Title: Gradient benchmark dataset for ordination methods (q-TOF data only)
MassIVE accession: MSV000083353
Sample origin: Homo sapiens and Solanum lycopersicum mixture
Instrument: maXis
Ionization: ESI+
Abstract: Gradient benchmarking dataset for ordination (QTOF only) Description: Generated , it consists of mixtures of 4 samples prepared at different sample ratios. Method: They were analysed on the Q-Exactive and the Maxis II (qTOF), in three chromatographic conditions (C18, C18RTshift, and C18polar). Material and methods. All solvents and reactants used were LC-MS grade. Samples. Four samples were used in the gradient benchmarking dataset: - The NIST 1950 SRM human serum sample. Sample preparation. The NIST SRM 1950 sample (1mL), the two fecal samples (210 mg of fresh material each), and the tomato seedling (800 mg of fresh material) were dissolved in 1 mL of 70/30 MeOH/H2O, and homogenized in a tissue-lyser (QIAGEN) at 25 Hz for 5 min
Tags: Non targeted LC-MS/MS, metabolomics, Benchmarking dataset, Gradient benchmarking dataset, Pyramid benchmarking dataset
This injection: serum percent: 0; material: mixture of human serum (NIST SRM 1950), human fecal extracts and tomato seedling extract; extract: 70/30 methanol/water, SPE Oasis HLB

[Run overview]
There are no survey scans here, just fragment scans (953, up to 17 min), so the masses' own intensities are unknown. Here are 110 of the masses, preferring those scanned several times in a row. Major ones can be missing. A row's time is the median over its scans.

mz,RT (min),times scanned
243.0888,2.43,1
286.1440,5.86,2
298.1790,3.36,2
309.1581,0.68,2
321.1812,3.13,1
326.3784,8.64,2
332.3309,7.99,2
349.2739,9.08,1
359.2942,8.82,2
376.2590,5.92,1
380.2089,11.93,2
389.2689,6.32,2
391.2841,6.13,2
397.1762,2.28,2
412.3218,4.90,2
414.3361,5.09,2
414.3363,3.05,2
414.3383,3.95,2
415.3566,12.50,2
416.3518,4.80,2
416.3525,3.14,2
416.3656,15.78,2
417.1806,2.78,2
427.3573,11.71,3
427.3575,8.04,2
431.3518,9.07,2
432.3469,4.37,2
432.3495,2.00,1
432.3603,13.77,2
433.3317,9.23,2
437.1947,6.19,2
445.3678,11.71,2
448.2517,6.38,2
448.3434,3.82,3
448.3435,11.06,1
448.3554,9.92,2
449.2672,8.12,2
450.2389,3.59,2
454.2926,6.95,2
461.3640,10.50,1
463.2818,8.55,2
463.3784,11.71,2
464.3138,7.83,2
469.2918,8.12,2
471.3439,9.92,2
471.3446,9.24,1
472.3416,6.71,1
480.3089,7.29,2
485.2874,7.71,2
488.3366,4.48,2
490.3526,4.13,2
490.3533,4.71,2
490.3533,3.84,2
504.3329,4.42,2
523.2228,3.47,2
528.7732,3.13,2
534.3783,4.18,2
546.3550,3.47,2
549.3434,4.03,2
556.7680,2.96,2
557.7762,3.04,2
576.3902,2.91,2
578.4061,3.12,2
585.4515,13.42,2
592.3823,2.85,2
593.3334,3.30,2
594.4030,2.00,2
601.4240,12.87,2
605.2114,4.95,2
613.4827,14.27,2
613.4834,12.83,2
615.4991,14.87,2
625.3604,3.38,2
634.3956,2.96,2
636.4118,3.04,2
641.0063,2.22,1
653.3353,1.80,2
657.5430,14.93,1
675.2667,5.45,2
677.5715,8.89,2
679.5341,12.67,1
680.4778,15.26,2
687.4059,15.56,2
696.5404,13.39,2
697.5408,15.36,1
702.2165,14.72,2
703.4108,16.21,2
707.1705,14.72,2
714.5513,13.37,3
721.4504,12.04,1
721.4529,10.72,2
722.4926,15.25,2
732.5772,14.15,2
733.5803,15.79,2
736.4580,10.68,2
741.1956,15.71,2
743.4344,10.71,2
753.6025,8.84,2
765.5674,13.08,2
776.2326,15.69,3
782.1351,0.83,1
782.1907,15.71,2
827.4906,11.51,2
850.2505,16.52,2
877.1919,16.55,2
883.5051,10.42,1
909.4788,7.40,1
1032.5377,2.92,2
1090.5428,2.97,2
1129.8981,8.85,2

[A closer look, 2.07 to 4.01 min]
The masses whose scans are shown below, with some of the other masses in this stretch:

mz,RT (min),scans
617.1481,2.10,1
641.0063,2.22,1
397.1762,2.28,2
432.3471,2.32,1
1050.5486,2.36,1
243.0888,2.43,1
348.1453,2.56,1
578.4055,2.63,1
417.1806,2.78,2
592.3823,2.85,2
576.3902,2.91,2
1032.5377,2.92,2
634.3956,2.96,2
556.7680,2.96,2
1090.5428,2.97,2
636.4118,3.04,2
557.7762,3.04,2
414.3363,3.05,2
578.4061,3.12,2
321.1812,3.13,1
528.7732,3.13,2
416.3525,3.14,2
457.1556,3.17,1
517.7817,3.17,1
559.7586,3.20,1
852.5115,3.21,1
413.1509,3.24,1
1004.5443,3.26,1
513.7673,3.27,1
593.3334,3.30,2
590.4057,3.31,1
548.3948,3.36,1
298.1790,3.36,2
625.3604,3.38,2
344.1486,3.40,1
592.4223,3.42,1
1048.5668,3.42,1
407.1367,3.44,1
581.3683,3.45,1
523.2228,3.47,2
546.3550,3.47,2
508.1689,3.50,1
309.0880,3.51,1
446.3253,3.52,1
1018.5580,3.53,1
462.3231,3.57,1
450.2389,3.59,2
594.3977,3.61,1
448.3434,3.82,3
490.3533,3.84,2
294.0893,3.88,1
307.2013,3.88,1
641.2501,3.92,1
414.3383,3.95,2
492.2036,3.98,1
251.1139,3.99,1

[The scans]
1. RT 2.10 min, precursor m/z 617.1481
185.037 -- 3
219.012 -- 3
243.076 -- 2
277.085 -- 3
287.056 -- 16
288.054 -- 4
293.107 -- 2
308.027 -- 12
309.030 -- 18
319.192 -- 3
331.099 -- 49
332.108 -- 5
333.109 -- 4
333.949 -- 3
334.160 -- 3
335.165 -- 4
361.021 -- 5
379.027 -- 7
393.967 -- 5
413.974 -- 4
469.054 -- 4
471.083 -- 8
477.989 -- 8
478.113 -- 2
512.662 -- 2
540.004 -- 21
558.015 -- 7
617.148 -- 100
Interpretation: kaempferol-3-O-rutinoside, CC1OC(OCC2OC(Oc3c(-c4ccc(O)cc4)oc4cc(O)cc(O)c4c3=O)C(O)C(O)C2O)C(O)C(O)C1O or a close isomer (C27H30O15, [M+Na]+). (p = 0.95). Class: Flavonoids.
Structure candidates for C27H30O15 [M+Na]+, most likely first:
  kaempferol-3-O-rutinoside, CC1OC(OCC2OC(Oc3c(-c4ccc(O)cc4)oc4cc(O)cc(O)c4c3=O)C(O)C(O)C2O)C(O)C(O)C1O (43%)
  Kaempferol-7-O-neohesperidoside, CC1OC(OC2C(Oc3c(-c4ccc(O)cc4)oc4cc(O)cc(O)c4c3=O)OC(CO)C(O)C2O)C(O)C(O)C1O (6%)
  kaempfenol-3-rham(4)-gluc, CC1OC(OC2C(CO)OC(Oc3c(-c4ccc(O)cc4)oc4cc(O)cc(O)c4c3=O)C(O)C2O)C(O)C(O)C1O (3%)
  other (48%)
Fragment ions:
  m/z 219.012 C5H8NaO8+
  m/z 287.056 C15H11O6+
  m/z 331.099 C12H20NaO9+
  m/z 333.109 C19H18NaO4+
  m/z 335.165 C22H23O3+
  m/z 379.027 C14H12NaO11+
  m/z 617.148 C27H30NaO15+ (precursor)

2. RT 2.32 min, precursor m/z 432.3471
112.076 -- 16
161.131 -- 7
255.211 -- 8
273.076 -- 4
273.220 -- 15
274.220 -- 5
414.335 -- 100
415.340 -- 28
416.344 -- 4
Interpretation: Composition C27H46NO3+; not identified further. Another ion of the same compound would help confirm this. (p = 0.95).
Fragment ions:
  m/z 112.076 C6H10NO+
  m/z 255.211 C19H27+
  m/z 273.220 C19H29O+
  m/z 414.335 C27H44NO2+ loss of H2O

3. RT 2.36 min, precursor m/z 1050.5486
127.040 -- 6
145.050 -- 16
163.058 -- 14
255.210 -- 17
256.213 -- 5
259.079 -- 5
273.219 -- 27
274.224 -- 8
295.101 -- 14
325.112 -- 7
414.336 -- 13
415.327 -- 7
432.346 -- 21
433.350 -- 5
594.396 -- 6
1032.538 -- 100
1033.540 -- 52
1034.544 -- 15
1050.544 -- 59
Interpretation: C50H84NO22+; most likely C50H83NO22 as [M+H]+. No structure assigned. (p = 0.97). Class: Steroids and steroid derivatives.
Structure candidates for C50H83NO22 [M+H]+, most likely first:
  Lycoperoside H, CC1CNC2C(C)C3C(CC4C5CCC6CC(OC7OC(CO)C(OC8OC(CO)C(O)C(OC9OCC(O)C(O)C9O)C8OC8OC(CO)C(O)C(O)C8O)C(O)C7O)CCC6(C)C5CCC43C)OC2(O)C1 (18%)
  CC1CNC2(OC3CC4C5CCC6CC(OC7OC(CO)C(OC8OC(CO)C(O)C(OC9OCC(O)C(O)C9O)C8OC8OC(CO)C(O)C(O)C8O)C(O)C7O)CCC6(C)C5CCC4(C)C3C2C)C(O)C1 (in silico) (15%)
  other (67%)
Fragment ions:
  m/z 145.050 C6H9O4+
  m/z 255.210 C19H27+
  m/z 295.101 C11H19O9+
  m/z 325.112 C12H21O10+
  m/z 414.336 C27H44NO2+
  m/z 432.346 C27H46NO3+
  m/z 1032.538 C50H82NO21+ loss of H2O
  m/z 1033.540 C50H83NO21+•
  m/z 1050.544 C50H84NO22+ (precursor)

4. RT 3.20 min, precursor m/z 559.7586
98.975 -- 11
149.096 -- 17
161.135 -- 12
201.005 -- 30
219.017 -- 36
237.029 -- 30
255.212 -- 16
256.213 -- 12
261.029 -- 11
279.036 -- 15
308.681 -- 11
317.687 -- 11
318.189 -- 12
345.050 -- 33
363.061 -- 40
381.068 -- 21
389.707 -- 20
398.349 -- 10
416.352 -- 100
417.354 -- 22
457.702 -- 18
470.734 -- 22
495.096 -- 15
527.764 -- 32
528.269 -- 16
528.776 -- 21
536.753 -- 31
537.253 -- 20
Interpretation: By mass alone: 149.096 C10H13O+. No confident formula. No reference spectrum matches.

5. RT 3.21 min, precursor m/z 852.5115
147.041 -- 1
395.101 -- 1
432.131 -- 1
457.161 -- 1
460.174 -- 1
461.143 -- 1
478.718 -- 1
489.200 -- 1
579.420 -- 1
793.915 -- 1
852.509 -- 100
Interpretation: Tentative composition C45H74NO14+.

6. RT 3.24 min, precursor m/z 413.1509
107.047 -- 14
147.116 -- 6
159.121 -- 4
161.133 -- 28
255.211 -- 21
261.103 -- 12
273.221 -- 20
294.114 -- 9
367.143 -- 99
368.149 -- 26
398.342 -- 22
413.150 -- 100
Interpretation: Tentative composition C25H21N2O4+. This scan alone may not settle the call.

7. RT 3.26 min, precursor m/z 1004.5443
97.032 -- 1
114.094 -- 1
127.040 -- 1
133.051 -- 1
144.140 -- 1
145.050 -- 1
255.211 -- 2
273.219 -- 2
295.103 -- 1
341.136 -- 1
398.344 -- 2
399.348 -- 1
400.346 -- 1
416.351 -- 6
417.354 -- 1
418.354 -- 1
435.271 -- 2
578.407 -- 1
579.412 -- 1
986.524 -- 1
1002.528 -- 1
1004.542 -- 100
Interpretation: Composition C49H82NO20+; not identified further. This scan alone may not settle the call.

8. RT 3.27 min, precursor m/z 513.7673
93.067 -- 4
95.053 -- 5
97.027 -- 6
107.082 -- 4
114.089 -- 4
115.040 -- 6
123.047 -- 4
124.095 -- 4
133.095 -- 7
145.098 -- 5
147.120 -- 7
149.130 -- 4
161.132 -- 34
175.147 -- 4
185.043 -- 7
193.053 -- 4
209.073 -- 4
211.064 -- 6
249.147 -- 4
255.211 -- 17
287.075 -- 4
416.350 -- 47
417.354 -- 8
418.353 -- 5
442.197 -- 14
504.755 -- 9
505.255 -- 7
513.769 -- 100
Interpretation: By mass alone: 161.132 C12H17+, 115.040 C5H7O3+, 107.082 C3H11N2O2+. No confident formula. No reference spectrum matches.

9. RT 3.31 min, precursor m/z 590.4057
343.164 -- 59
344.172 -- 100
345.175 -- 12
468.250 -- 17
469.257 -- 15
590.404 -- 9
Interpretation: Tentative composition C34H56NO7+. This scan alone may not settle the call.

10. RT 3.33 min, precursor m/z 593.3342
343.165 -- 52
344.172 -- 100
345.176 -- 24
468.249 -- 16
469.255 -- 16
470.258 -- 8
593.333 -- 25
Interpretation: C33H45N4O6+; most likely C33H44N4O6 as [M+H]+. No structure assigned. (p = 0.73). Class: Tetrapyrroles and derivatives.
Structure candidates for C33H44N4O6 [M+H]+, most likely first:
  CCC1=C(C)C(Cc2[nH]c(C=C3N=C(CC4NC(=O)C(C)C4CC)C(C)=C3CCC(=O)O)c(CCC(=O)O)c2C)NC1=O (in silico) (16%)
  other (84%)
Fragment ions:
  m/z 343.165 C19H23N2O4+
  m/z 344.172 C19H24N2O4+•
  m/z 468.249 C26H34N3O5+
  m/z 469.255 C26H35N3O5+•
  m/z 593.333 C33H45N4O6+ (precursor)

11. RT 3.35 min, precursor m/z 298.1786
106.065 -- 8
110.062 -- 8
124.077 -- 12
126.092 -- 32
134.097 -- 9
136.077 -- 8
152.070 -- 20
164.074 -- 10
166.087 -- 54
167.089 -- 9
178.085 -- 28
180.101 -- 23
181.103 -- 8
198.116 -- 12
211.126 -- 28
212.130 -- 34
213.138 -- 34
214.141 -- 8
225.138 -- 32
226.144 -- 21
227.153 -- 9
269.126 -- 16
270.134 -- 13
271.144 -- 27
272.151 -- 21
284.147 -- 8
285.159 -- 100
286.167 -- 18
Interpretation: By mass alone: 166.087 C9H12NO2+, 134.097 C9H12N+, 106.065 C7H8N+. No confident formula. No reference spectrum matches.

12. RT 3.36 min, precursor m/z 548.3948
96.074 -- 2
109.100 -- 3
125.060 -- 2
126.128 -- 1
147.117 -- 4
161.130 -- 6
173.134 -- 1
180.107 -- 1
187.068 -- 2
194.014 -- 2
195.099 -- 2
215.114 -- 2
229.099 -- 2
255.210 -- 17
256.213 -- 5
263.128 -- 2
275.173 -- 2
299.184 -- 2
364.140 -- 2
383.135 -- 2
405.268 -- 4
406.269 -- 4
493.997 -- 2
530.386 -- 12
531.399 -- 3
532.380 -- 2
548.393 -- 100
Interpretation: Tentative composition C32H54NO6+. (p = 0.79).
Fragment ions:
  m/z 109.100 C8H13+
  m/z 125.060 C7H9O2+
  m/z 126.128 C8H16N+
  m/z 147.117 C11H15+
  m/z 255.210 C19H27+
  m/z 263.128 C15H19O4+
  m/z 299.184 C16H27O5+
  m/z 530.386 C32H52NO5+ loss of H2O
  m/z 548.393 C32H54NO6+ (precursor)

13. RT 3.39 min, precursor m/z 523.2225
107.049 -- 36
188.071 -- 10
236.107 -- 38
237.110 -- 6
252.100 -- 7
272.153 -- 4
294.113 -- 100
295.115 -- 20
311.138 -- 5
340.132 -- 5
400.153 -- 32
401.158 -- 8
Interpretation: Tentative composition C32H31N2O5+. (p = 0.69).
Fragment ions:
  m/z 107.049 C7H7O+
  m/z 188.071 C11H10NO2+
  m/z 236.107 C16H14NO+
  m/z 294.113 C18H16NO3+
  m/z 311.138 C18H19N2O3+
  m/z 340.132 C23H18NO2+
  m/z 400.153 C25H22NO4+

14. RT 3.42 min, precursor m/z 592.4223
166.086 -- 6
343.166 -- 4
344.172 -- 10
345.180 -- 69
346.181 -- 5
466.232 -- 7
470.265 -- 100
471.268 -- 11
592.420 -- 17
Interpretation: Tentative composition C34H58NO7+. This scan alone may not settle the call. Much of the strong signal is not assigned to this ion.

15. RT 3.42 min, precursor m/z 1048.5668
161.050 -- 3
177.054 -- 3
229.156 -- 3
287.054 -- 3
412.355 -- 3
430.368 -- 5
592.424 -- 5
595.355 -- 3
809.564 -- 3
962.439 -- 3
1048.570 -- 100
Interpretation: Tentative composition C51H86NO21+. (p = 0.76).
Structure candidates, most likely first:
  CC1CCC2(OC3CC4C5CCC6CC(OC7OC(CO)C(OC8OC(CO)C(O)C(O)C8OC8OCC(O)C(O)C8OC8OC(CO)C(O)C(O)C8O)C(O)C7O)CCC6(C)C5CCC4(C)C3C2C)N(C)C1 as [M+H]+ (in silico) (4%)
  Chonglou Saponin VII, CC1CCC2(OC1)OC1CC3C4CC=C5CC(OC6OC(CO)C(OC7OC(C)C(OC8OC(C)C(O)C(O)C8O)C(O)C7O)C(O)C6OC6OC(C)C(O)C(O)C6O)CCC5(C)C4CCC3(C)C1(O)C2C as [M+NH4]+ (4%)
  Pseudoprotodioscin, CC1=C(CCC(C)COC2OC(CO)C(O)C(O)C2O)OC2CC3C4CC=C5CC(OC6OC(CO)C(OC7OC(C)C(O)C(O)C7O)C(O)C6OC6OC(C)C(O)C(O)C6O)CCC5(C)C4CCC3(C)C12 as [M+NH4]+ (3%)
  other (89%)
Fragment ions:
  m/z 177.054 C10H9O3+
  m/z 287.054 C15H11O6+
  m/z 430.368 C28H48NO2+
  m/z 1048.570 C51H86NO21+ (precursor)

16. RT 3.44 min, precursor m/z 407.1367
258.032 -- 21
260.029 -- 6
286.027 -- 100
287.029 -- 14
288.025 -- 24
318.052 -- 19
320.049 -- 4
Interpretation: Amlodipine metabolite M9, CCOC(=O)c1c(COCCN)nc(C)c(C(=O)OC)c1-c1ccccc1Cl; C20H23ClN2O5, [M+H]+. No standard was run. Much of the strong signal is not assigned to this ion.

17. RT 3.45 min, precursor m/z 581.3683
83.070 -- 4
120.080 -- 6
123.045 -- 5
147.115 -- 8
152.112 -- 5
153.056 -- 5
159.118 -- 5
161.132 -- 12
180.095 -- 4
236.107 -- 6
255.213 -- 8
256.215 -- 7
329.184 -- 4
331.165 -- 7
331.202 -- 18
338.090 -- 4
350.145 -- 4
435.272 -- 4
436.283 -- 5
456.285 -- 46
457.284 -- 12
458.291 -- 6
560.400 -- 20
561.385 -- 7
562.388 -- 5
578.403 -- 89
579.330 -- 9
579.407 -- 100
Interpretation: By mass alone: 161.132 C12H17+, 120.080 C8H10N+. No confident formula. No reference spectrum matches.

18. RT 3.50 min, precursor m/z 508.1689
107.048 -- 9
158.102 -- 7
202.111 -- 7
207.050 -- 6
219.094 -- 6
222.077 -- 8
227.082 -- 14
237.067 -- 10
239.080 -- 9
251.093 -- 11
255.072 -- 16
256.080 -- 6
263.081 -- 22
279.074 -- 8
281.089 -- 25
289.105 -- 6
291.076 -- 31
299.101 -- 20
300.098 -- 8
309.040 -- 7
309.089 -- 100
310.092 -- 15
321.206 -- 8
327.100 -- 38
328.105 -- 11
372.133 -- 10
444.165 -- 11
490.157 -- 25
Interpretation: C26H26N3O8+; most likely C26H25N3O8 as [M+H]+. No structure assigned. This scan alone may not settle the call. (p = 0.73).
Fragment ions:
  m/z 207.050 C7H11O7+
  m/z 222.077 C11H12NO4+
  m/z 227.082 C13H11N2O2+
  m/z 263.081 C16H11N2O2+
  m/z 281.089 C13H15NO6+•
  m/z 291.076 C17H11N2O3+
  m/z 299.101 C16H15N2O4+
  m/z 300.098 C15H14N3O4+
  m/z 309.040 C17H9O6+
  m/z 309.089 C20H11N3O+•
  m/z 327.100 C20H13N3O2+•
  m/z 372.133 C22H18N3O3+

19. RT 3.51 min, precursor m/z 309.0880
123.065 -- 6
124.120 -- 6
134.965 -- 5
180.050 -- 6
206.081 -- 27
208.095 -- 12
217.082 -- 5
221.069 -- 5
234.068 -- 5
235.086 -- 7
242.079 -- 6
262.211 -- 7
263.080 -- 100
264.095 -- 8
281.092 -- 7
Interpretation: [M+H]+ of C17H12N2O4; best candidate, uncertain: Flazin, O=C(O)c1cc2c([nH]c3ccccc32)c(-c2ccc(CO)o2)n1. This scan alone may not settle the call. (p = 0.70).
Structure candidates for C17H12N2O4 [M+H]+, most likely first:
  Flazin, O=C(O)c1cc2c([nH]c3ccccc32)c(-c2ccc(CO)o2)n1 (70%)
  other (30%)
Fragment ions:
  m/z 235.086 C15H11N2O+ loss of C2H2O3
  m/z 263.080 C16H11N2O2+ loss of CH2O2
  m/z 281.092 C16H13N2O3+ loss of CO

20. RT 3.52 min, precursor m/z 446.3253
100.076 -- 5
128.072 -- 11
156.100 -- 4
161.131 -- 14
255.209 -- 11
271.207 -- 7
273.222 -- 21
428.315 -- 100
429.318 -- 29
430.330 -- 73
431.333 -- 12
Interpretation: Composition C27H44NO4+; not identified further.

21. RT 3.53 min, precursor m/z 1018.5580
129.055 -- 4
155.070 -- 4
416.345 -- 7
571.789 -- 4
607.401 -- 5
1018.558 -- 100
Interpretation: Composition C50H84NO20+; not identified further. (p = 0.90).
Fragment ions:
  m/z 129.055 C6H9O3+
  m/z 155.070 C8H11O3+
  m/z 416.345 C31H44+•
  m/z 1018.558 C50H84NO20+ (precursor)

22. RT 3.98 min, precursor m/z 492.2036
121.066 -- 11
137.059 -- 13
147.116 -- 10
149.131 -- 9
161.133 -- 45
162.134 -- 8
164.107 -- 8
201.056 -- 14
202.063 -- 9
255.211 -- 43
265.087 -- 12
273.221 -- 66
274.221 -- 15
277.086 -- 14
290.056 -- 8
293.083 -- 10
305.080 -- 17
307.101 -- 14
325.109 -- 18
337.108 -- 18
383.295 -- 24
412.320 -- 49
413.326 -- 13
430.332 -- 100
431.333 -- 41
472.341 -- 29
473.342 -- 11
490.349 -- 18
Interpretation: By mass alone: 161.133 C12H17+, 147.116 C11H15+. No confident formula. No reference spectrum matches.

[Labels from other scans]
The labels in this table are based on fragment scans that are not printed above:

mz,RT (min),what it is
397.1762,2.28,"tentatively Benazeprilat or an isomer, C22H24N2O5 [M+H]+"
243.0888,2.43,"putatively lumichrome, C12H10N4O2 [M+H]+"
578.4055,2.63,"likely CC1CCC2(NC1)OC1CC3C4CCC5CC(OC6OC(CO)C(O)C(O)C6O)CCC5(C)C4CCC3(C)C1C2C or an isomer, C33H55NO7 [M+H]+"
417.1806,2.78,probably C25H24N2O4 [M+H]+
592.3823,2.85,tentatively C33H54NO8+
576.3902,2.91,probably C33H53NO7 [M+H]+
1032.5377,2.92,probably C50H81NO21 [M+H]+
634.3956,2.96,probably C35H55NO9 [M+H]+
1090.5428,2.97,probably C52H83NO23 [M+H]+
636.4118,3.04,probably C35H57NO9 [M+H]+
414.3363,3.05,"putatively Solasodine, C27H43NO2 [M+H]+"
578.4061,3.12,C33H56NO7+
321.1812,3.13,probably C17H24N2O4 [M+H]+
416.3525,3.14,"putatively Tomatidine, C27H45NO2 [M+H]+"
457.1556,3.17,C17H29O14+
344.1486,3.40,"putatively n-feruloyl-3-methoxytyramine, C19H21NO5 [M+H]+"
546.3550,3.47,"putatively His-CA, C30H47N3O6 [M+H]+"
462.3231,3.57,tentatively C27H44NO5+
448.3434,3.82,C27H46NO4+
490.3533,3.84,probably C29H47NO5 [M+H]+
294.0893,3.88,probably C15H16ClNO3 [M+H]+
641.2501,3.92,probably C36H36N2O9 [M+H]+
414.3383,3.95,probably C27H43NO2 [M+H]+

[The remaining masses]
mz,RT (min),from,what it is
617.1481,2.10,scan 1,"kaempferol-3-O-rutinoside or an isomer, C27H30O15 [M+Na]+"
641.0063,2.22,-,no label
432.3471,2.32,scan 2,probably C27H46NO3+
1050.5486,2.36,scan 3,probably C50H83NO22 [M+H]+
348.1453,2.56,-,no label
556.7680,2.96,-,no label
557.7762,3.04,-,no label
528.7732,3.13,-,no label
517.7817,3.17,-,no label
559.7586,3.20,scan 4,no label
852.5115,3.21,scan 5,tentatively C45H74NO14+
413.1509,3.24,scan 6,tentatively C25H21N2O4+
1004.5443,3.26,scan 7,probably C49H82NO20+
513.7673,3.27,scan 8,no label
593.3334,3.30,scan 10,probably C33H44N4O6 [M+H]+
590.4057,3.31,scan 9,tentatively C34H56NO7+
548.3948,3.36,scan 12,tentatively C32H54NO6+
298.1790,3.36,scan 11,no label
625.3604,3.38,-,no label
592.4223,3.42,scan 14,tentatively C34H58NO7+ (the spectrum may be mixed)
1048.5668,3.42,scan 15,tentatively C51H86NO21+
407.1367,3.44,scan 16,"likely Amlodipine metabolite M9, C20H23ClN2O5 [M+H]+ (the spectrum may be mixed)"
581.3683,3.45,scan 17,no label
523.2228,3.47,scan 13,tentatively C32H31N2O5+
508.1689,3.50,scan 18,probably C26H25N3O8 [M+H]+
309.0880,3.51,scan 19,"tentatively Flazin, C17H12N2O4 [M+H]+"
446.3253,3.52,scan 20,probably C27H44NO4+
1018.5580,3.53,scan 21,C50H84NO20+
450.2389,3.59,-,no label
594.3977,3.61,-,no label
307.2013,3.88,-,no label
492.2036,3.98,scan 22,no label
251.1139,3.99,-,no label